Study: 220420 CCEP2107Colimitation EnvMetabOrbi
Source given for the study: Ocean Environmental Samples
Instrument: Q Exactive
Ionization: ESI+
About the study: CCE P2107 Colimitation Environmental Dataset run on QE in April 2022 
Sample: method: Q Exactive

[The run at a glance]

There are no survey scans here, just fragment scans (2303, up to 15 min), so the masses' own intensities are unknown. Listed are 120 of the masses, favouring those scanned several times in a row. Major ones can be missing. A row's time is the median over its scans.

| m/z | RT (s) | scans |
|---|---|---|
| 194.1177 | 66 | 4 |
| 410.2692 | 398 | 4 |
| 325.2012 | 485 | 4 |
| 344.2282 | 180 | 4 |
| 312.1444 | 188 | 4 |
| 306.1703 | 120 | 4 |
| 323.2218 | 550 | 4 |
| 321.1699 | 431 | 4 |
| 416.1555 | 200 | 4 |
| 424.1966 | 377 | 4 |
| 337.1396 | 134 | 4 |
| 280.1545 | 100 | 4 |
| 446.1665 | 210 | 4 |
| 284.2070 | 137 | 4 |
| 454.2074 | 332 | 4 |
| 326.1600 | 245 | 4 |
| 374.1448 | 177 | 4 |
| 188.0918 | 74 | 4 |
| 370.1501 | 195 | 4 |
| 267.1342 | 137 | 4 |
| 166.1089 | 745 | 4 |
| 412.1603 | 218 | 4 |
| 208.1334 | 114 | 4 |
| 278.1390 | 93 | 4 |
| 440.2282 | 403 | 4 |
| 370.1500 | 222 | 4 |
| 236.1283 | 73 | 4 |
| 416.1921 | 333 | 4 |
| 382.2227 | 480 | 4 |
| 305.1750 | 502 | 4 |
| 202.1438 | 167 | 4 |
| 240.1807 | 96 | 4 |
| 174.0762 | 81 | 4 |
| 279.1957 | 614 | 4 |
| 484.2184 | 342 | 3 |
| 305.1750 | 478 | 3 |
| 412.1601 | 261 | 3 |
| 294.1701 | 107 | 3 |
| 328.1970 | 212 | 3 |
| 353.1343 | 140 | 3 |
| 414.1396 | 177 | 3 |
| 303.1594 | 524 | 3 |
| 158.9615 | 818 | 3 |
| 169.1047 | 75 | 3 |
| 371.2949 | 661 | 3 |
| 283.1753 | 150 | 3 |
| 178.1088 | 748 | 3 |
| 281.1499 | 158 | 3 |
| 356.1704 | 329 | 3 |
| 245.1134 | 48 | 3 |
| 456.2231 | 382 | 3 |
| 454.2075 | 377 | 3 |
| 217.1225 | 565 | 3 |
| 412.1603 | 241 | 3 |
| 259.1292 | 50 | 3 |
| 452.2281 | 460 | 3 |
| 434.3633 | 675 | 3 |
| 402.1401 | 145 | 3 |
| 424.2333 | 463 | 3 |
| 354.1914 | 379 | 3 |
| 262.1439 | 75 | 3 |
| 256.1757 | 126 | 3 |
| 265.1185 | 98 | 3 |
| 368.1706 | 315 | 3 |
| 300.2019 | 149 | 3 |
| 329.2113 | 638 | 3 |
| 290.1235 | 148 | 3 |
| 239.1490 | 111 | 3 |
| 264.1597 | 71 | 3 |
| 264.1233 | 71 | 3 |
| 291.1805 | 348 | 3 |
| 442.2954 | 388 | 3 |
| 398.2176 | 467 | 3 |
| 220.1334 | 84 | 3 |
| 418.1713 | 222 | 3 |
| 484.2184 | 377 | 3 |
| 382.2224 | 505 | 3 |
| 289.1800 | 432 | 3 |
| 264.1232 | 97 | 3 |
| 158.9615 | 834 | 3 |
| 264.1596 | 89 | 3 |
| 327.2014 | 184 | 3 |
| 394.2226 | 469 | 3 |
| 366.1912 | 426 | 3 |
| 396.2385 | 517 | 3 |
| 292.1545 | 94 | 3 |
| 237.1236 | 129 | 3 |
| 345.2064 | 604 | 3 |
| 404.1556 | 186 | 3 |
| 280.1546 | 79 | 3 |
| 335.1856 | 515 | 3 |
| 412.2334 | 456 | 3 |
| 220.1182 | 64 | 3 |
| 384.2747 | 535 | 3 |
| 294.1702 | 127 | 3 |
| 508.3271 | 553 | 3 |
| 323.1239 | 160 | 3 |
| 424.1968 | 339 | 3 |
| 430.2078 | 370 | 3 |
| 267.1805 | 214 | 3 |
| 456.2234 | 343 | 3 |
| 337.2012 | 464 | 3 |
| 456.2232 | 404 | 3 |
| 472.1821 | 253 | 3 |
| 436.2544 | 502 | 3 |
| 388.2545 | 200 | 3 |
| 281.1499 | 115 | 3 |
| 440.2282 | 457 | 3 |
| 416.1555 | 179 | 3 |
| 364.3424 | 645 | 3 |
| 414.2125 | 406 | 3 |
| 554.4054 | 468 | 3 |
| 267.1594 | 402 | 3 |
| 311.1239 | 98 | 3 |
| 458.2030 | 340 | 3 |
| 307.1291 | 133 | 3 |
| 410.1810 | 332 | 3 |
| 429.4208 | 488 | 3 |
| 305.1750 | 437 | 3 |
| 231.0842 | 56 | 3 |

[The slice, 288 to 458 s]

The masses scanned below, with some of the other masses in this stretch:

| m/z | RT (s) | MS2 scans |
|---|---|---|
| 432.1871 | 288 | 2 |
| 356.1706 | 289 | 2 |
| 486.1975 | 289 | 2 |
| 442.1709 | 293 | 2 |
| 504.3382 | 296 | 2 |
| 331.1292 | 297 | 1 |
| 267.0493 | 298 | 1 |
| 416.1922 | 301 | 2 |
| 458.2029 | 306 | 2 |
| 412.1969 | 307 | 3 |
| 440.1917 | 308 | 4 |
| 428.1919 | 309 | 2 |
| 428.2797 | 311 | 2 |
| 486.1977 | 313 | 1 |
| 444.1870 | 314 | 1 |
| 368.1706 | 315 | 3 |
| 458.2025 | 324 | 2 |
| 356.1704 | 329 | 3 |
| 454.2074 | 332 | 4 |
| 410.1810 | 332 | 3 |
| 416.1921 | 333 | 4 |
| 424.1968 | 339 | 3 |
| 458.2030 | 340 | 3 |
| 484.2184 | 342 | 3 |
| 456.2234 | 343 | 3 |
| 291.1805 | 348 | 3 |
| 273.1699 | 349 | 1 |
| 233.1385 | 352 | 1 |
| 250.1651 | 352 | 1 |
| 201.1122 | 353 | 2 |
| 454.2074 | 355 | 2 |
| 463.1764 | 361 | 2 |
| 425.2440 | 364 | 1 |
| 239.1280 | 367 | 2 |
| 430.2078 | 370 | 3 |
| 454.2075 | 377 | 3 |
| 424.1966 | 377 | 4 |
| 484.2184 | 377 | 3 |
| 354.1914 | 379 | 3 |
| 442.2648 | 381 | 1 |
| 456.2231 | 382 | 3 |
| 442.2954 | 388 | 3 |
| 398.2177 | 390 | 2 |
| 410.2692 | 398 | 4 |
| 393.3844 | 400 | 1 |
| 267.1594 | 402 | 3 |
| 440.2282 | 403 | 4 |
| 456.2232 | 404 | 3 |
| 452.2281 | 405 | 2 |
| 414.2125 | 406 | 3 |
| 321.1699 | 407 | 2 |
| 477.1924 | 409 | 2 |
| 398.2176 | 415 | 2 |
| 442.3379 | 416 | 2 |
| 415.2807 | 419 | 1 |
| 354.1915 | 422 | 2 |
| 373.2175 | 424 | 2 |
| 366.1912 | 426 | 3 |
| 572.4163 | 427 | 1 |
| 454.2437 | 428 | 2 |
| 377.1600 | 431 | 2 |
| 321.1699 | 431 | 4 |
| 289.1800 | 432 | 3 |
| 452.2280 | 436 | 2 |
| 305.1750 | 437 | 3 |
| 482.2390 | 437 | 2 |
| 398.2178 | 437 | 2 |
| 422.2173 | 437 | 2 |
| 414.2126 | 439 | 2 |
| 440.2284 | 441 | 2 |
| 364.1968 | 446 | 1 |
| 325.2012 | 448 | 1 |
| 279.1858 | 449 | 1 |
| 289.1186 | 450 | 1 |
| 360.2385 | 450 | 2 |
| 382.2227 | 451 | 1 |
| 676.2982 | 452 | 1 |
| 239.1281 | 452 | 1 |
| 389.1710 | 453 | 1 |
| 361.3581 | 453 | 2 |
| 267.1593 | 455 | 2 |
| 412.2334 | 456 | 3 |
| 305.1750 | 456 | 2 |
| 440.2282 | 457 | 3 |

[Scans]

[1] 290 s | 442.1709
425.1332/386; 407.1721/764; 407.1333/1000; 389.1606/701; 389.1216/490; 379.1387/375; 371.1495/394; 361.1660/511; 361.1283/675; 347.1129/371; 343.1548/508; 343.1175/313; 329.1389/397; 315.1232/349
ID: Likely formula C20H24O10 ([M+NH4]+, ion C20H28NO10+). Estimated probability 0.96.
Peak formulas, by exact mass:
- 407.1333 C20H23O9+ (loss of H2O + NH3)
- 379.1387 C19H23O8+ (loss of CH5NO2)
- 361.1283 C19H21O7+
- 347.1129 C18H19O7+
- 343.1175 C19H19O6+
- 329.1389 C19H21O5+
- 315.1232 C18H19O5+

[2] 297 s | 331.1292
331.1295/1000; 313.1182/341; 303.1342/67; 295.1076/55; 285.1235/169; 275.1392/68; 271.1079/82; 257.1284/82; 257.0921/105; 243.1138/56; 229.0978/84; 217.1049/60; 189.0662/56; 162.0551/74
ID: Ion formula C17H19N2O5+; adduct and structure open. Estimated probability 0.99.
Peak formulas, by exact mass:
- 331.1295 precursor
- 313.1182 C17H17N2O4+ (loss of H2O)
- 303.1342 C16H19N2O4+ (loss of CO)
- 295.1076 C17H15N2O3+ (loss of 2 H2O)
- 285.1235 C16H17N2O3+ (loss of CH2O2)
- 275.1392 C15H19N2O3+ (loss of C2O2)
- 271.1079 C15H15N2O3+ (loss of C2H4O2)
- 257.1284 C15H17N2O2+ (loss of C2H2O3)
- 257.0921 C14H13N2O3+ (loss of C3H6O2)
- 243.1138 C14H15N2O2+ (loss of C3H4O3)
- 229.0978 C13H13N2O2+
- 189.0662 C10H9N2O2+
- 162.0551 C9H8NO2+

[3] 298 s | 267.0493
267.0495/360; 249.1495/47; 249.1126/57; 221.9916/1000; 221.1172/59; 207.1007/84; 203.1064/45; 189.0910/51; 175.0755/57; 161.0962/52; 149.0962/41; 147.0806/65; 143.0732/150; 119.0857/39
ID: Likely formula C12H15BrN2 ([M+H]+, ion C12H16BrN2+). Estimated probability 0.97.
Peak formulas, by exact mass:
- 267.0495 precursor
- 221.9916 C10H9BrN+ (loss of C2H7N)
- 143.0732 C10H9N+•

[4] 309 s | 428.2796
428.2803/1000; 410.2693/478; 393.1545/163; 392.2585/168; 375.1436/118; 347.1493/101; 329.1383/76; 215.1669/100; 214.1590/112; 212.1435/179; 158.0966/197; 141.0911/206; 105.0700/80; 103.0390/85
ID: Best ion formula, uncertain: C26H38NO4+. Estimated probability 0.88.
Peak formulas, by exact mass:
- 428.2803 precursor
- 410.2693 C26H36NO3+ (loss of H2O)
- 392.2585 C26H34NO2+ (loss of 2 H2O)
- 215.1669 C15H21N+•
- 214.1590 C15H20N+
- 212.1435 C15H18N+
- 158.0966 C11H12N+
- 141.0911 C8H13O2+
- 105.0700 C8H9+
- 103.0390 C4H7O3+

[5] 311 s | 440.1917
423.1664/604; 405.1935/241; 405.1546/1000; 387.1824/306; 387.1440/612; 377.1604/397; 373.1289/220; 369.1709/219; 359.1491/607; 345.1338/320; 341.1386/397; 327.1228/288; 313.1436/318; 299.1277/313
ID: Likely formula C21H26O9 ([M+NH4]+, ion C21H30NO9+). Estimated probability 0.98.
Peak formulas, by exact mass:
- 423.1664 C21H27O9+ (loss of NH3)
- 405.1546 C21H25O8+ (loss of H2O + NH3)
- 387.1440 C21H23O7+ (loss of 2 H2O + NH3)
- 377.1604 C20H25O7+ (loss of CH5NO2)
- 373.1289 C20H21O7+
- 359.1491 C20H23O6+
- 345.1338 C19H21O6+
- 341.1386 C20H21O5+
- 327.1228 C19H19O5+
- 313.1436 C19H21O4+
- 299.1277 C18H19O4+

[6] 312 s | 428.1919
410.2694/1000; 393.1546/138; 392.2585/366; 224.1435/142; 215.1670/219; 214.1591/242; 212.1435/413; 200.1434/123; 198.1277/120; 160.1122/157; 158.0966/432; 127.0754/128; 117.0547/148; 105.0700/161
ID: Ion formula C20H30NO9+; adduct and structure open. Estimated probability 1.00.
Peak formulas, by exact mass:
- 393.1546 C20H25O8+ (loss of H2O + NH3)
- 224.1435 C16H18N+
- 215.1670 C15H21N+•
- 214.1591 C15H20N+
- 212.1435 C15H18N+
- 200.1434 C14H18N+
- 198.1277 C14H16N+
- 160.1122 C11H14N+
- 158.0966 C11H12N+
- 127.0754 C7H11O2+
- 117.0547 C5H9O3+
- 105.0700 C8H9+

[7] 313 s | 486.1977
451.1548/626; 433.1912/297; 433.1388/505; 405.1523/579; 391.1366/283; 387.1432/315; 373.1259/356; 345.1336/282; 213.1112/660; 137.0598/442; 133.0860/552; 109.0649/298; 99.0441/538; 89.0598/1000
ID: Ion formula C22H32NO11+; adduct and structure open. Estimated probability 0.98.
Peak formulas, by exact mass:
- 387.1432 C21H23O7+
- 345.1336 C19H21O6+
- 137.0598 C8H9O2+
- 133.0860 C6H13O3+
- 109.0649 C7H9O+
- 99.0441 C5H7O2+
- 89.0598 C4H9O2+

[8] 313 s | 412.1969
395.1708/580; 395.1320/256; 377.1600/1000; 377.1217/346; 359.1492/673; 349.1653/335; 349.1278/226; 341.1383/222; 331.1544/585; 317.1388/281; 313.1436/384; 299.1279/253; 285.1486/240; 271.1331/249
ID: Likely formula C20H26O8 ([M+NH4]+, ion C20H30NO8+). Estimated probability 0.97.
Peak formulas, by exact mass:
- 395.1708 C20H27O8+ (loss of NH3)
- 377.1600 C20H25O7+ (loss of H2O + NH3)
- 359.1492 C20H23O6+ (loss of 2 H2O + NH3)
- 349.1653 C19H25O6+ (loss of CH5NO2)
- 349.1278 C18H21O7+
- 341.1383 C20H21O5+
- 331.1544 C19H23O5+
- 317.1388 C18H21O5+
- 313.1436 C19H21O4+
- 299.1279 C18H19O4+
- 285.1486 C18H21O3+
- 271.1331 C17H19O3+

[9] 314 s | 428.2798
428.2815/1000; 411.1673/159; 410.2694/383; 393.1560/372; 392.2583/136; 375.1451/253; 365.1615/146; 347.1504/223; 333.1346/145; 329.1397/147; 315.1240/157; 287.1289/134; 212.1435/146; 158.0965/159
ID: Best ion formula, uncertain: C26H38NO4+. This scan alone may not settle the call.

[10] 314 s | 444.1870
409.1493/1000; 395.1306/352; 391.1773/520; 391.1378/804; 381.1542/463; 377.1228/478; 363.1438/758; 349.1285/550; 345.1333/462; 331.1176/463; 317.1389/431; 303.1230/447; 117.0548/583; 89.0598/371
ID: Likely formula C20H26O10 ([M+NH4]+, ion C20H30NO10+). Estimated probability 0.76.
Peak formulas, by exact mass:
- 409.1493 C20H25O9+ (loss of H2O + NH3)
- 381.1542 C19H25O8+ (loss of CH5NO2)
- 377.1228 C19H21O8+
- 363.1438 C19H23O7+
- 349.1285 C18H21O7+
- 345.1333 C19H21O6+
- 331.1176 C18H19O6+
- 317.1389 C18H21O5+
- 303.1230 C17H19O5+
- 117.0548 C5H9O3+
- 89.0598 C4H9O2+

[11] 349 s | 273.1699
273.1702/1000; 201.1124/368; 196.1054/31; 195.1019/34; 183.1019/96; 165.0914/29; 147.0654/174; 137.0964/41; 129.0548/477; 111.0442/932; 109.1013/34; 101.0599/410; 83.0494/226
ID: Ion formula C14H25O5+; adduct and structure open. Estimated probability 0.98.
Peak formulas, by exact mass:
- 273.1702 precursor
- 201.1124 C10H17O4+ (loss of C4H8O)
- 183.1019 C10H15O3+ (loss of C4H10O2)
- 147.0654 C6H11O4+
- 137.0964 C9H13O+
- 129.0548 C6H9O3+
- 111.0442 C6H7O2+
- 101.0599 C5H9O2+
- 83.0494 C5H7O+

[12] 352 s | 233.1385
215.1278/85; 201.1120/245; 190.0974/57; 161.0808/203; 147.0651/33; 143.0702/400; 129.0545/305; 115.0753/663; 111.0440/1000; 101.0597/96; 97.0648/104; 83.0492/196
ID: Likely formula C11H20O5 ([M+H]+, ion C11H21O5+). Estimated probability 1.00.
Structure candidates for C11H20O5 [M+H]+, most likely first:
- 0.26 6-O-(4-hydroxybutyl) 1-O-methyl hexanedioate, COC(=O)CCCCC(=O)OCCCCO
- 0.16 7-(4-hydroxybutoxy)-7-oxoheptanoic acid, O=C(O)CCCCCC(=O)OCCCCO
- 0.03 neopentyl glycol adipate, CC(C)(CO)COC(=O)CCCCC(=O)O
- 0.55 not listed
Peak formulas, by exact mass:
- 215.1278 C11H19O4+ (loss of H2O)
- 201.1120 C10H17O4+ (loss of CH4O)
- 161.0808 C7H13O4+ (loss of C4H8O)
- 143.0702 C7H11O3+ (loss of C4H10O2)
- 129.0545 C6H9O3+
- 115.0753 C6H11O2+
- 111.0440 C6H7O2+
- 101.0597 C5H9O2+
- 97.0648 C6H9O+
- 83.0492 C5H7O+

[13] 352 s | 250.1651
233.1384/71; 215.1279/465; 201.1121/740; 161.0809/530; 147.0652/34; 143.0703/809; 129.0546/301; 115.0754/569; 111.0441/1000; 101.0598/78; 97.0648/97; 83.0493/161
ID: Appears at about the same time as scan 12, and together they fit one molecule, C11H20O5, as [M+H]+ there and [M+NH4]+ here. So this ion is probably C11H24NO5+.
Peak formulas, by exact mass:
- 233.1384 C11H21O5+ (loss of NH3)
- 215.1279 C11H19O4+ (loss of H2O + NH3)
- 201.1121 C10H17O4+
- 161.0809 C7H13O4+ (loss of C4H11NO)
- 129.0546 C6H9O3+
- 115.0754 C6H11O2+
- 111.0441 C6H7O2+
- 101.0598 C5H9O2+
- 97.0648 C6H9O+
- 83.0493 C5H7O+

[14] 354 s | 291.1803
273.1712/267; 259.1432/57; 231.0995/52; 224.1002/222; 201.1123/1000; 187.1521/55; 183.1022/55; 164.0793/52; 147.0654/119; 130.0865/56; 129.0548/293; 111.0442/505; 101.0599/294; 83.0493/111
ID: Likely formula C14H26O6 ([M+H]+, ion C14H27O6+). Estimated probability 0.94. Class: Fatty Acyls.
Structure candidates for C14H26O6 [M+H]+, most likely first:
- 0.11 AA-BD2 linear, O=C(CCCCC(=O)OCCCCO)OCCCCO
- 0.06 bis(3-hydroxybutyl) hexanedioate, CC(O)CCOC(=O)CCCCC(=O)OCCC(C)O
- 0.03 bis(3-hydroxy-2-methylpropyl) hexanedioate, CC(CO)COC(=O)CCCCC(=O)OCC(C)CO
- 0.80 not listed
Peak formulas, by exact mass:
- 201.1123 C10H17O4+ (loss of C4H10O2)
- 147.0654 C6H11O4+
- 129.0548 C6H9O3+
- 111.0442 C6H7O2+
- 101.0599 C5H9O2+
- 83.0493 C5H7O+

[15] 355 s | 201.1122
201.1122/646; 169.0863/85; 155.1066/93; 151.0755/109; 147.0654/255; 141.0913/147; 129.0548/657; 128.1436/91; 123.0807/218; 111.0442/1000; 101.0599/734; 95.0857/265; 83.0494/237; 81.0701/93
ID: Ion formula C10H17O4+; adduct and structure open. Estimated probability 1.00.
Peak formulas, by exact mass:
- 201.1122 precursor
- 169.0863 C9H13O3+ (loss of CH4O)
- 155.1066 C9H15O2+ (loss of CH2O2)
- 151.0755 C9H11O2+
- 147.0654 C6H11O4+ (loss of C4H6)
- 141.0913 C8H13O2+ (loss of C2H4O2)
- 129.0548 C6H9O3+ (loss of C4H8O)
- 123.0807 C8H11O+ (loss of C2H6O3)
- 111.0442 C6H7O2+ (loss of C4H10O2)
- 101.0599 C5H9O2+
- 95.0857 C7H11+
- 83.0494 C5H7O+
- 81.0701 C6H9+

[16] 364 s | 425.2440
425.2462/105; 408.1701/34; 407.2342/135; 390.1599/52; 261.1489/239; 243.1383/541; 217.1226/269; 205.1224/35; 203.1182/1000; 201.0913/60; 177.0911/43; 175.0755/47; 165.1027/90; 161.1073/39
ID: Ion formula C25H33N2O4+; adduct and structure open. Estimated probability 0.99.
Peak formulas, by exact mass:
- 425.2462 precursor
- 407.2342 C25H31N2O3+ (loss of H2O)
- 261.1489 C16H21O3+
- 243.1383 C16H19O2+
- 217.1226 C14H17O2+
- 203.1182 C12H15N2O+
- 201.0913 C13H13O2+
- 177.0911 C11H13O2+
- 175.0755 C11H11O2+
- 165.1027 C9H13N2O+

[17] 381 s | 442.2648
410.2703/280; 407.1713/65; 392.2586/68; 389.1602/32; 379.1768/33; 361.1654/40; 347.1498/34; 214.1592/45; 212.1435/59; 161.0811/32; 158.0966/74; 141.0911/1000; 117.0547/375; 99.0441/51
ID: Likely formula C19H36O10 ([M+NH4]+, ion C19H40NO10+). Estimated probability 0.96.
Peak formulas, by exact mass:
- 214.1592 C15H20N+
- 212.1435 C15H18N+
- 158.0966 C11H12N+
- 141.0911 C8H13O2+
- 117.0547 C5H9O3+
- 99.0441 C5H7O2+

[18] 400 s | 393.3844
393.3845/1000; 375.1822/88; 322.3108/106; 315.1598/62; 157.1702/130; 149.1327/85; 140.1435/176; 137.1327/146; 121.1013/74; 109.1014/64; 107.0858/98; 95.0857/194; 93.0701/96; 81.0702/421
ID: Likely formula C25H48N2O ([M+H]+, ion C25H49N2O+). Estimated probability 0.83. Class: Prenol lipids.
Peak formulas, by exact mass:
- 393.3845 precursor
- 322.3108 C21H40NO+ (loss of C4H9N)
- 157.1702 C9H21N2+
- 149.1327 C11H17+
- 140.1435 C9H18N+
- 137.1327 C10H17+
- 121.1013 C9H13+
- 109.1014 C8H13+
- 107.0858 C8H11+
- 95.0857 C7H11+
- 93.0701 C7H9+
- 81.0702 C6H9+

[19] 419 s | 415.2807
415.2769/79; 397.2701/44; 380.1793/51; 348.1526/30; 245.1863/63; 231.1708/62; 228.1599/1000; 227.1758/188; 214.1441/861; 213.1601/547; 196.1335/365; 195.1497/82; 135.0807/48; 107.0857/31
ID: Likely formula C21H38N2O6 ([M+H]+, ion C21H39N2O6+). Estimated probability 1.00. Class: Fatty Acyls.
Peak formulas, by exact mass:
- 415.2769 precursor
- 397.2701 C21H37N2O5+ (loss of H2O)
- 245.1863 C12H25N2O3+
- 231.1708 C11H23N2O3+
- 228.1599 C12H22NO3+
- 227.1758 C12H23N2O2+
- 214.1441 C11H20NO3+
- 213.1601 C11H21N2O2+
- 196.1335 C11H18NO2+
- 195.1497 C11H19N2O+
- 135.0807 C9H11O+

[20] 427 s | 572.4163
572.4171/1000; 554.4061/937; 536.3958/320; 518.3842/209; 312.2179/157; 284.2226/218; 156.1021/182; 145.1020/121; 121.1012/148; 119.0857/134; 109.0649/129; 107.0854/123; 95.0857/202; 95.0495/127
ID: Likely formula C31H57NO8 ([M+H]+, ion C31H58NO8+). Estimated probability 0.79.
Peak formulas, by exact mass:
- 572.4171 precursor
- 554.4061 C31H56NO7+ (loss of H2O)
- 536.3958 C31H54NO6+ (loss of 2 H2O)
- 518.3842 C31H52NO5+ (loss of 3 H2O)
- 312.2179 C17H30NO4+
- 284.2226 C16H30NO3+
- 156.1021 C8H14NO2+
- 121.1012 C9H13+
- 119.0857 C9H11+
- 109.0649 C7H9O+
- 107.0854 C8H11+
- 95.0857 C7H11+
- 95.0495 C6H7O+

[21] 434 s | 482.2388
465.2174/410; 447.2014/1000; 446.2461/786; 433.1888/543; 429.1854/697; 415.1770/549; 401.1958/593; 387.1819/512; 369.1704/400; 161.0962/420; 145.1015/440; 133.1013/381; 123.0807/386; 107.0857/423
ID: Likely formula C24H32O9 ([M+NH4]+, ion C24H36NO9+). Estimated probability 0.99.
Peak formulas, by exact mass:
- 447.2014 C24H31O8+ (loss of H2O + NH3)
- 401.1958 C23H29O6+
- 369.1704 C22H25O5+
- 161.0962 C11H13O+
- 133.1013 C10H13+
- 123.0807 C8H11O+
- 107.0857 C8H11+

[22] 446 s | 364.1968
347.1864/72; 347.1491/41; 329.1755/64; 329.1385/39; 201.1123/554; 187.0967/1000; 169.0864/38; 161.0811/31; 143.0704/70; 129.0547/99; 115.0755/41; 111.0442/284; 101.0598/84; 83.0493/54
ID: Likely formula C16H26O8 ([M+NH4]+, ion C16H30NO8+). Estimated probability 0.98. Class: Carboxylic acids and derivatives.
Peak formulas, by exact mass:
- 201.1123 C10H17O4+
- 187.0967 C9H15O4+
- 143.0704 C7H11O3+
- 129.0547 C6H9O3+
- 115.0755 C6H11O2+
- 111.0442 C6H7O2+
- 101.0598 C5H9O2+
- 83.0493 C5H7O+

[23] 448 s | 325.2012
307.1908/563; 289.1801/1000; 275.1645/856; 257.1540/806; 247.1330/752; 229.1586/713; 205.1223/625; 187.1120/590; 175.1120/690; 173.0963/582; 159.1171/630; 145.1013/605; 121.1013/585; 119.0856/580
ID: Ion formula C18H29O5+; adduct and structure open. Estimated probability 1.00.
Peak formulas, by exact mass:
- 307.1908 C18H27O4+ (loss of H2O)
- 289.1801 C18H25O3+ (loss of 2 H2O)
- 275.1645 C17H23O3+
- 257.1540 C17H21O2+
- 247.1330 C15H19O3+
- 229.1586 C16H21O+
- 205.1223 C13H17O2+
- 175.1120 C12H15O+
- 173.0963 C12H13O+
- 159.1171 C12H15+
- 121.1013 C9H13+
- 119.0856 C9H11+

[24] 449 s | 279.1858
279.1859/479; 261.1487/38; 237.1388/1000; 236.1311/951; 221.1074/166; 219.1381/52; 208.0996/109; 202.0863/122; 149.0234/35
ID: Likely formula C19H22N2 ([M+H]+, ion C19H23N2+). Estimated probability 0.88.
Structure candidates for C19H22N2 [M+H]+, most likely first:
- 0.10 CCN(c1ccc(-c2cc3ccccc3[nH]2)cc1)C(C)C (in silico)
- 0.90 not listed
Peak formulas, by exact mass:
- 279.1859 precursor
- 237.1388 C16H17N2+ (loss of C3H6)
- 236.1311 C16H16N2+•
- 221.1074 C15H13N2+ (loss of C4H10)
- 208.0996 C14H12N2+•

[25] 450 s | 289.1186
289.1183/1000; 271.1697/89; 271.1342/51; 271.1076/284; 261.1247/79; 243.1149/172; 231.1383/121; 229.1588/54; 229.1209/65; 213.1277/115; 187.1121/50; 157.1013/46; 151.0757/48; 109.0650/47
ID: Likely formula C15H16N2O4 ([M+H]+, ion C15H17N2O4+). Estimated probability 0.96.
Peak formulas, by exact mass:
- 289.1183 precursor
- 271.1076 C15H15N2O3+ (loss of H2O)
- 261.1247 C14H17N2O3+ (loss of CO)
- 187.1121 C13H15O+
- 157.1013 C12H13+
- 151.0757 C9H11O2+
- 109.0650 C7H9O+

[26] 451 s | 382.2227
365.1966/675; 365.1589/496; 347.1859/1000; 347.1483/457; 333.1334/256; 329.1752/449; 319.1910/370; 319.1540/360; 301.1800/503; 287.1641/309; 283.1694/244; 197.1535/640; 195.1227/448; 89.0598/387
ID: Likely formula C20H28O6 ([M+NH4]+, ion C20H32NO6+). Estimated probability 0.96.
Peak formulas, by exact mass:
- 365.1966 C20H29O6+ (loss of NH3)
- 347.1859 C20H27O5+ (loss of H2O + NH3)
- 329.1752 C20H25O4+ (loss of 2 H2O + NH3)
- 319.1910 C19H27O4+ (loss of CH5NO2)
- 319.1540 C18H23O5+
- 301.1800 C19H25O3+
- 287.1641 C18H23O3+
- 283.1694 C19H23O2+
- 197.1535 C12H21O2+
- 195.1227 C8H19O5+
- 89.0598 C4H9O2+

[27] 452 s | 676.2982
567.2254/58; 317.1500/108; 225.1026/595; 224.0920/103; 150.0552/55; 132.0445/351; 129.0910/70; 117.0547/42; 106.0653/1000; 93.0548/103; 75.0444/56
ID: Likely formula C35H38N4O9 ([M+NH4]+, ion C35H42N5O9+). Estimated probability 0.94. Class: Benzene and substituted derivatives.
Structure candidates for C35H38N4O9 [M+NH4]+, most likely first:
- 0.20 O=C(Nc1ccc(Cc2ccc(NC(=O)OCC(O)CO)cc2)cc1)Nc1ccc(Cc2ccc(NC(=O)OCC(O)CO)cc2)cc1 (in silico)
- 0.80 not listed
Peak formulas, by exact mass:
- 567.2254 C32H31N4O6+
- 317.1500 C17H21N2O4+
- 225.1026 C14H13N2O+
- 224.0920 C11H14NO4+
- 150.0552 C8H8NO2+
- 132.0445 C8H6NO+
- 129.0910 C7H13O2+
- 117.0547 C5H9O3+
- 106.0653 C7H8N+
- 93.0548 C3H9O3+
- 75.0444 C3H7O2+

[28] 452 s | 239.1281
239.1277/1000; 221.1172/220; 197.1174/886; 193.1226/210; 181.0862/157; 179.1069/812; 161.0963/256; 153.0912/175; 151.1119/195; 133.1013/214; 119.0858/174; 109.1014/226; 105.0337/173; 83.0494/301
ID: Likely formula C13H18O4 ([M+H]+, ion C13H19O4+). Estimated probability 0.97.
Peak formulas, by exact mass:
- 239.1277 precursor
- 221.1172 C13H17O3+ (loss of H2O)
- 197.1174 C11H17O3+ (loss of C2H2O)
- 193.1226 C12H17O2+ (loss of CH2O2)
- 181.0862 C10H13O3+ (loss of C3H6O)
- 179.1069 C11H15O2+ (loss of C2H4O2)
- 161.0963 C11H13O+ (loss of C2H6O3)
- 153.0912 C9H13O2+ (loss of C4H6O2)
- 151.1119 C10H15O+ (loss of C3H4O3)
- 133.1013 C10H13+
- 119.0858 C9H11+
- 109.1014 C8H13+
- 105.0337 C7H5O+
- 83.0494 C5H7O+

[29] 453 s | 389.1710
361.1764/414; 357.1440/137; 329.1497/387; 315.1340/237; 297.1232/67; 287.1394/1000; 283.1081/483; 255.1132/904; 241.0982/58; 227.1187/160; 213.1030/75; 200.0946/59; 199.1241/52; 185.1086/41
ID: Likely formula C20H24N2O6 ([M+H]+, ion C20H25N2O6+). Estimated probability 0.90.
Peak formulas, by exact mass:
- 361.1764 C19H25N2O5+ (loss of CO)
- 357.1440 C19H21N2O5+ (loss of CH4O)
- 329.1497 C18H21N2O4+ (loss of C2H4O2)
- 315.1340 C17H19N2O4+ (loss of C3H6O2)
- 297.1232 C17H17N2O3+ (loss of C3H8O3)
- 287.1394 C16H19N2O3+
- 283.1081 C16H15N2O3+
- 255.1132 C15H15N2O2+
- 241.0982 C14H13N2O2+
- 227.1187 C14H15N2O+
- 213.1030 C13H13N2O+
- 199.1241 C13H15N2+

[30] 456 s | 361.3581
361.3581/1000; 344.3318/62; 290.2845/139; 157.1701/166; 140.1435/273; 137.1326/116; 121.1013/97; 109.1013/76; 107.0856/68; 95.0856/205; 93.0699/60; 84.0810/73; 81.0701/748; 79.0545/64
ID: Likely formula C24H44N2 ([M+H]+, ion C24H45N2+). Estimated probability 0.94.
Structure candidates for C24H44N2 [M+H]+, most likely first:
- 0.21 CC(C)=CCCC(C)=CCCC(C)=CCN(CC=C(C)C)CCCCN (in silico)
- 0.79 not listed
Peak formulas, by exact mass:
- 361.3581 precursor
- 344.3318 C24H42N+ (loss of NH3)
- 290.2845 C20H36N+ (loss of C4H9N)
- 157.1701 C9H21N2+
- 140.1435 C9H18N+
- 137.1326 C10H17+
- 121.1013 C9H13+
- 109.1013 C8H13+
- 107.0856 C8H11+
- 95.0856 C7H11+
- 93.0699 C7H9+
- 84.0810 C5H10N+
- 81.0701 C6H9+
- 79.0545 C6H7+

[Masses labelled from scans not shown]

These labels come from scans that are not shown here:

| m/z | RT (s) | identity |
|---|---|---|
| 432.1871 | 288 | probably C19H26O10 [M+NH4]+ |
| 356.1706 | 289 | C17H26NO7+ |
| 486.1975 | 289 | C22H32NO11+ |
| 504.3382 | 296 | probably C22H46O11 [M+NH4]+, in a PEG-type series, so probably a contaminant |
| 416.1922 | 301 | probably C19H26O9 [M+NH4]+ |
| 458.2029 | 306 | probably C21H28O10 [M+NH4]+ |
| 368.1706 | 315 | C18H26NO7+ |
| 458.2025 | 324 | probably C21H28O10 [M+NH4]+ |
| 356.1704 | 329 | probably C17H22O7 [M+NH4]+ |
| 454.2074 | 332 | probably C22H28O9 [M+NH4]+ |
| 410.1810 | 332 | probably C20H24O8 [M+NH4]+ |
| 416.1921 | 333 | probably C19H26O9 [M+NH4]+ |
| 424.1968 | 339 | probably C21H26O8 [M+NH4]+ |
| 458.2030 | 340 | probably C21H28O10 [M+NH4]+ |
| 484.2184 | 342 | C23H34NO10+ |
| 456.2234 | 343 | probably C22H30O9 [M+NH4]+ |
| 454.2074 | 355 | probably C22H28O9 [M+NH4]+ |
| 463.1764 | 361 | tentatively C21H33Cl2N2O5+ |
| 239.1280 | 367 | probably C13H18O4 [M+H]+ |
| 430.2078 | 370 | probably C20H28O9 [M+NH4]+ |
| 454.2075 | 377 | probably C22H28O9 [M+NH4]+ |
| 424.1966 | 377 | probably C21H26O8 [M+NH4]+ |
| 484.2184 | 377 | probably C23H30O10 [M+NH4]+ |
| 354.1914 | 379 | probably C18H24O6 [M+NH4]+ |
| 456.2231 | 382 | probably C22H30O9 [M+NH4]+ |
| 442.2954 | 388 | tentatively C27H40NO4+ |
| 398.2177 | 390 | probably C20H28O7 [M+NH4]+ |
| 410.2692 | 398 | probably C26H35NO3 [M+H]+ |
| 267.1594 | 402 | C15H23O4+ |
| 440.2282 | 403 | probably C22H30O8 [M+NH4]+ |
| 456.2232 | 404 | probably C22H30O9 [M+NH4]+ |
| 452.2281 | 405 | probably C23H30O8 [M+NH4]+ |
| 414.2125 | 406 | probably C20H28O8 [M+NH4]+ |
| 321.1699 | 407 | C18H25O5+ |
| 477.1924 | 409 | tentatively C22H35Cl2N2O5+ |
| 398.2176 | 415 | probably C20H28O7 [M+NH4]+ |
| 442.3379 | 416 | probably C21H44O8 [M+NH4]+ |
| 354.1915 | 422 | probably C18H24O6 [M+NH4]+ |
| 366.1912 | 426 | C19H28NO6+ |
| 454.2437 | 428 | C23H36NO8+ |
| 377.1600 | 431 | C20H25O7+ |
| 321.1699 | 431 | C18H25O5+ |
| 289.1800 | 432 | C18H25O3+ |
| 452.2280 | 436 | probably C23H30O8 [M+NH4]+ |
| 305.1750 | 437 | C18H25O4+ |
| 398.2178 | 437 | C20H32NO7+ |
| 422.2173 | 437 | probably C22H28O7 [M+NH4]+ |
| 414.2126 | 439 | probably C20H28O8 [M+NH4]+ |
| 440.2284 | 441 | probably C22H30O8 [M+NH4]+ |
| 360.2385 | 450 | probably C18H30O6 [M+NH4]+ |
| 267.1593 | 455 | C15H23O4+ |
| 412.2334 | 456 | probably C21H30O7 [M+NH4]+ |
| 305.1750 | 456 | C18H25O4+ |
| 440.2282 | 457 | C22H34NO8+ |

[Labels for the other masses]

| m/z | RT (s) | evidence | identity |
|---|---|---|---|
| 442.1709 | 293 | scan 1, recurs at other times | probably C20H24O10 [M+NH4]+ (perhaps background, or a peak's tail) |
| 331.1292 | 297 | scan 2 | C17H19N2O5+ |
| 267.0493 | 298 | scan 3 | probably C12H15BrN2 [M+H]+ |
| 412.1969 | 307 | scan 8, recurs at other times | probably C20H26O8 [M+NH4]+ (perhaps background, or a peak's tail) |
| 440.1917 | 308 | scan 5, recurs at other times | probably C21H26O9 [M+NH4]+ (perhaps background, or a peak's tail) |
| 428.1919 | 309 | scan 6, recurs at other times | C20H30NO9+ (perhaps background, or a peak's tail) |
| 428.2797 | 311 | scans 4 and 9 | tentatively C26H38NO4+ |
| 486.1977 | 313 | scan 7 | C22H32NO11+ |
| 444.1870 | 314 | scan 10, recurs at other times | probably C20H26O10 [M+NH4]+ (perhaps background, or a peak's tail) |
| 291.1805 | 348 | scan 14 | probably C14H26O6 [M+H]+ |
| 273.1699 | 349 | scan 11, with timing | probably [M+H-H2O]+ of the molecule that gives 291.1805 (C14H26O6) |
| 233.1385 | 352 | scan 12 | probably C11H20O5 [M+H]+ |
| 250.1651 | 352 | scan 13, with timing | probably [M+NH4]+ of the molecule that gives 233.1385 (C11H20O5) |
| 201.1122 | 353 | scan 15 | C10H17O4+ |
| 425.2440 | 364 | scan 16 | C25H33N2O4+ |
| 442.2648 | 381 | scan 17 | probably C19H36O10 [M+NH4]+ |
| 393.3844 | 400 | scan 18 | probably C25H48N2O [M+H]+ |
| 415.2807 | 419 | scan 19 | probably C21H38N2O6 [M+H]+ |
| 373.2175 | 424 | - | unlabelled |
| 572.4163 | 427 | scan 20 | probably C31H57NO8 [M+H]+ |
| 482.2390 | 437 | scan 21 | probably C24H32O9 [M+NH4]+ |
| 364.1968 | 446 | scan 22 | probably C16H26O8 [M+NH4]+ |
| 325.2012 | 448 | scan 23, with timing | probably [M+H-H2O]+ of the molecule that gives 360.2385 (C18H30O6) |
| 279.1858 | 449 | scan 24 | probably C19H22N2 [M+H]+ |
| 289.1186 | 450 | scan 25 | probably C15H16N2O4 [M+H]+ |
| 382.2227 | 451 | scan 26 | probably C20H28O6 [M+NH4]+ |
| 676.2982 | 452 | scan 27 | probably C35H38N4O9 [M+NH4]+ |
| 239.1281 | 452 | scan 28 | probably C13H18O4 [M+H]+ |
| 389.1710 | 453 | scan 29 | probably C20H24N2O6 [M+H]+ |
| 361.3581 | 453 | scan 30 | probably C24H44N2 [M+H]+ |

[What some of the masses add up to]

- At 348 s, 2 masses probably come from one molecule, C14H26O6: 291.1805 [M+H]+ and 273.1699 [M+H-H2O]+.
- At 352 s, 2 masses probably come from one molecule, C11H20O5: 233.1385 [M+H]+ and 250.1651 [M+NH4]+.
- At 450 s, 2 masses probably come from one molecule, C18H30O6: 360.2385 [M+NH4]+ and 325.2012 [M+H-H2O]+.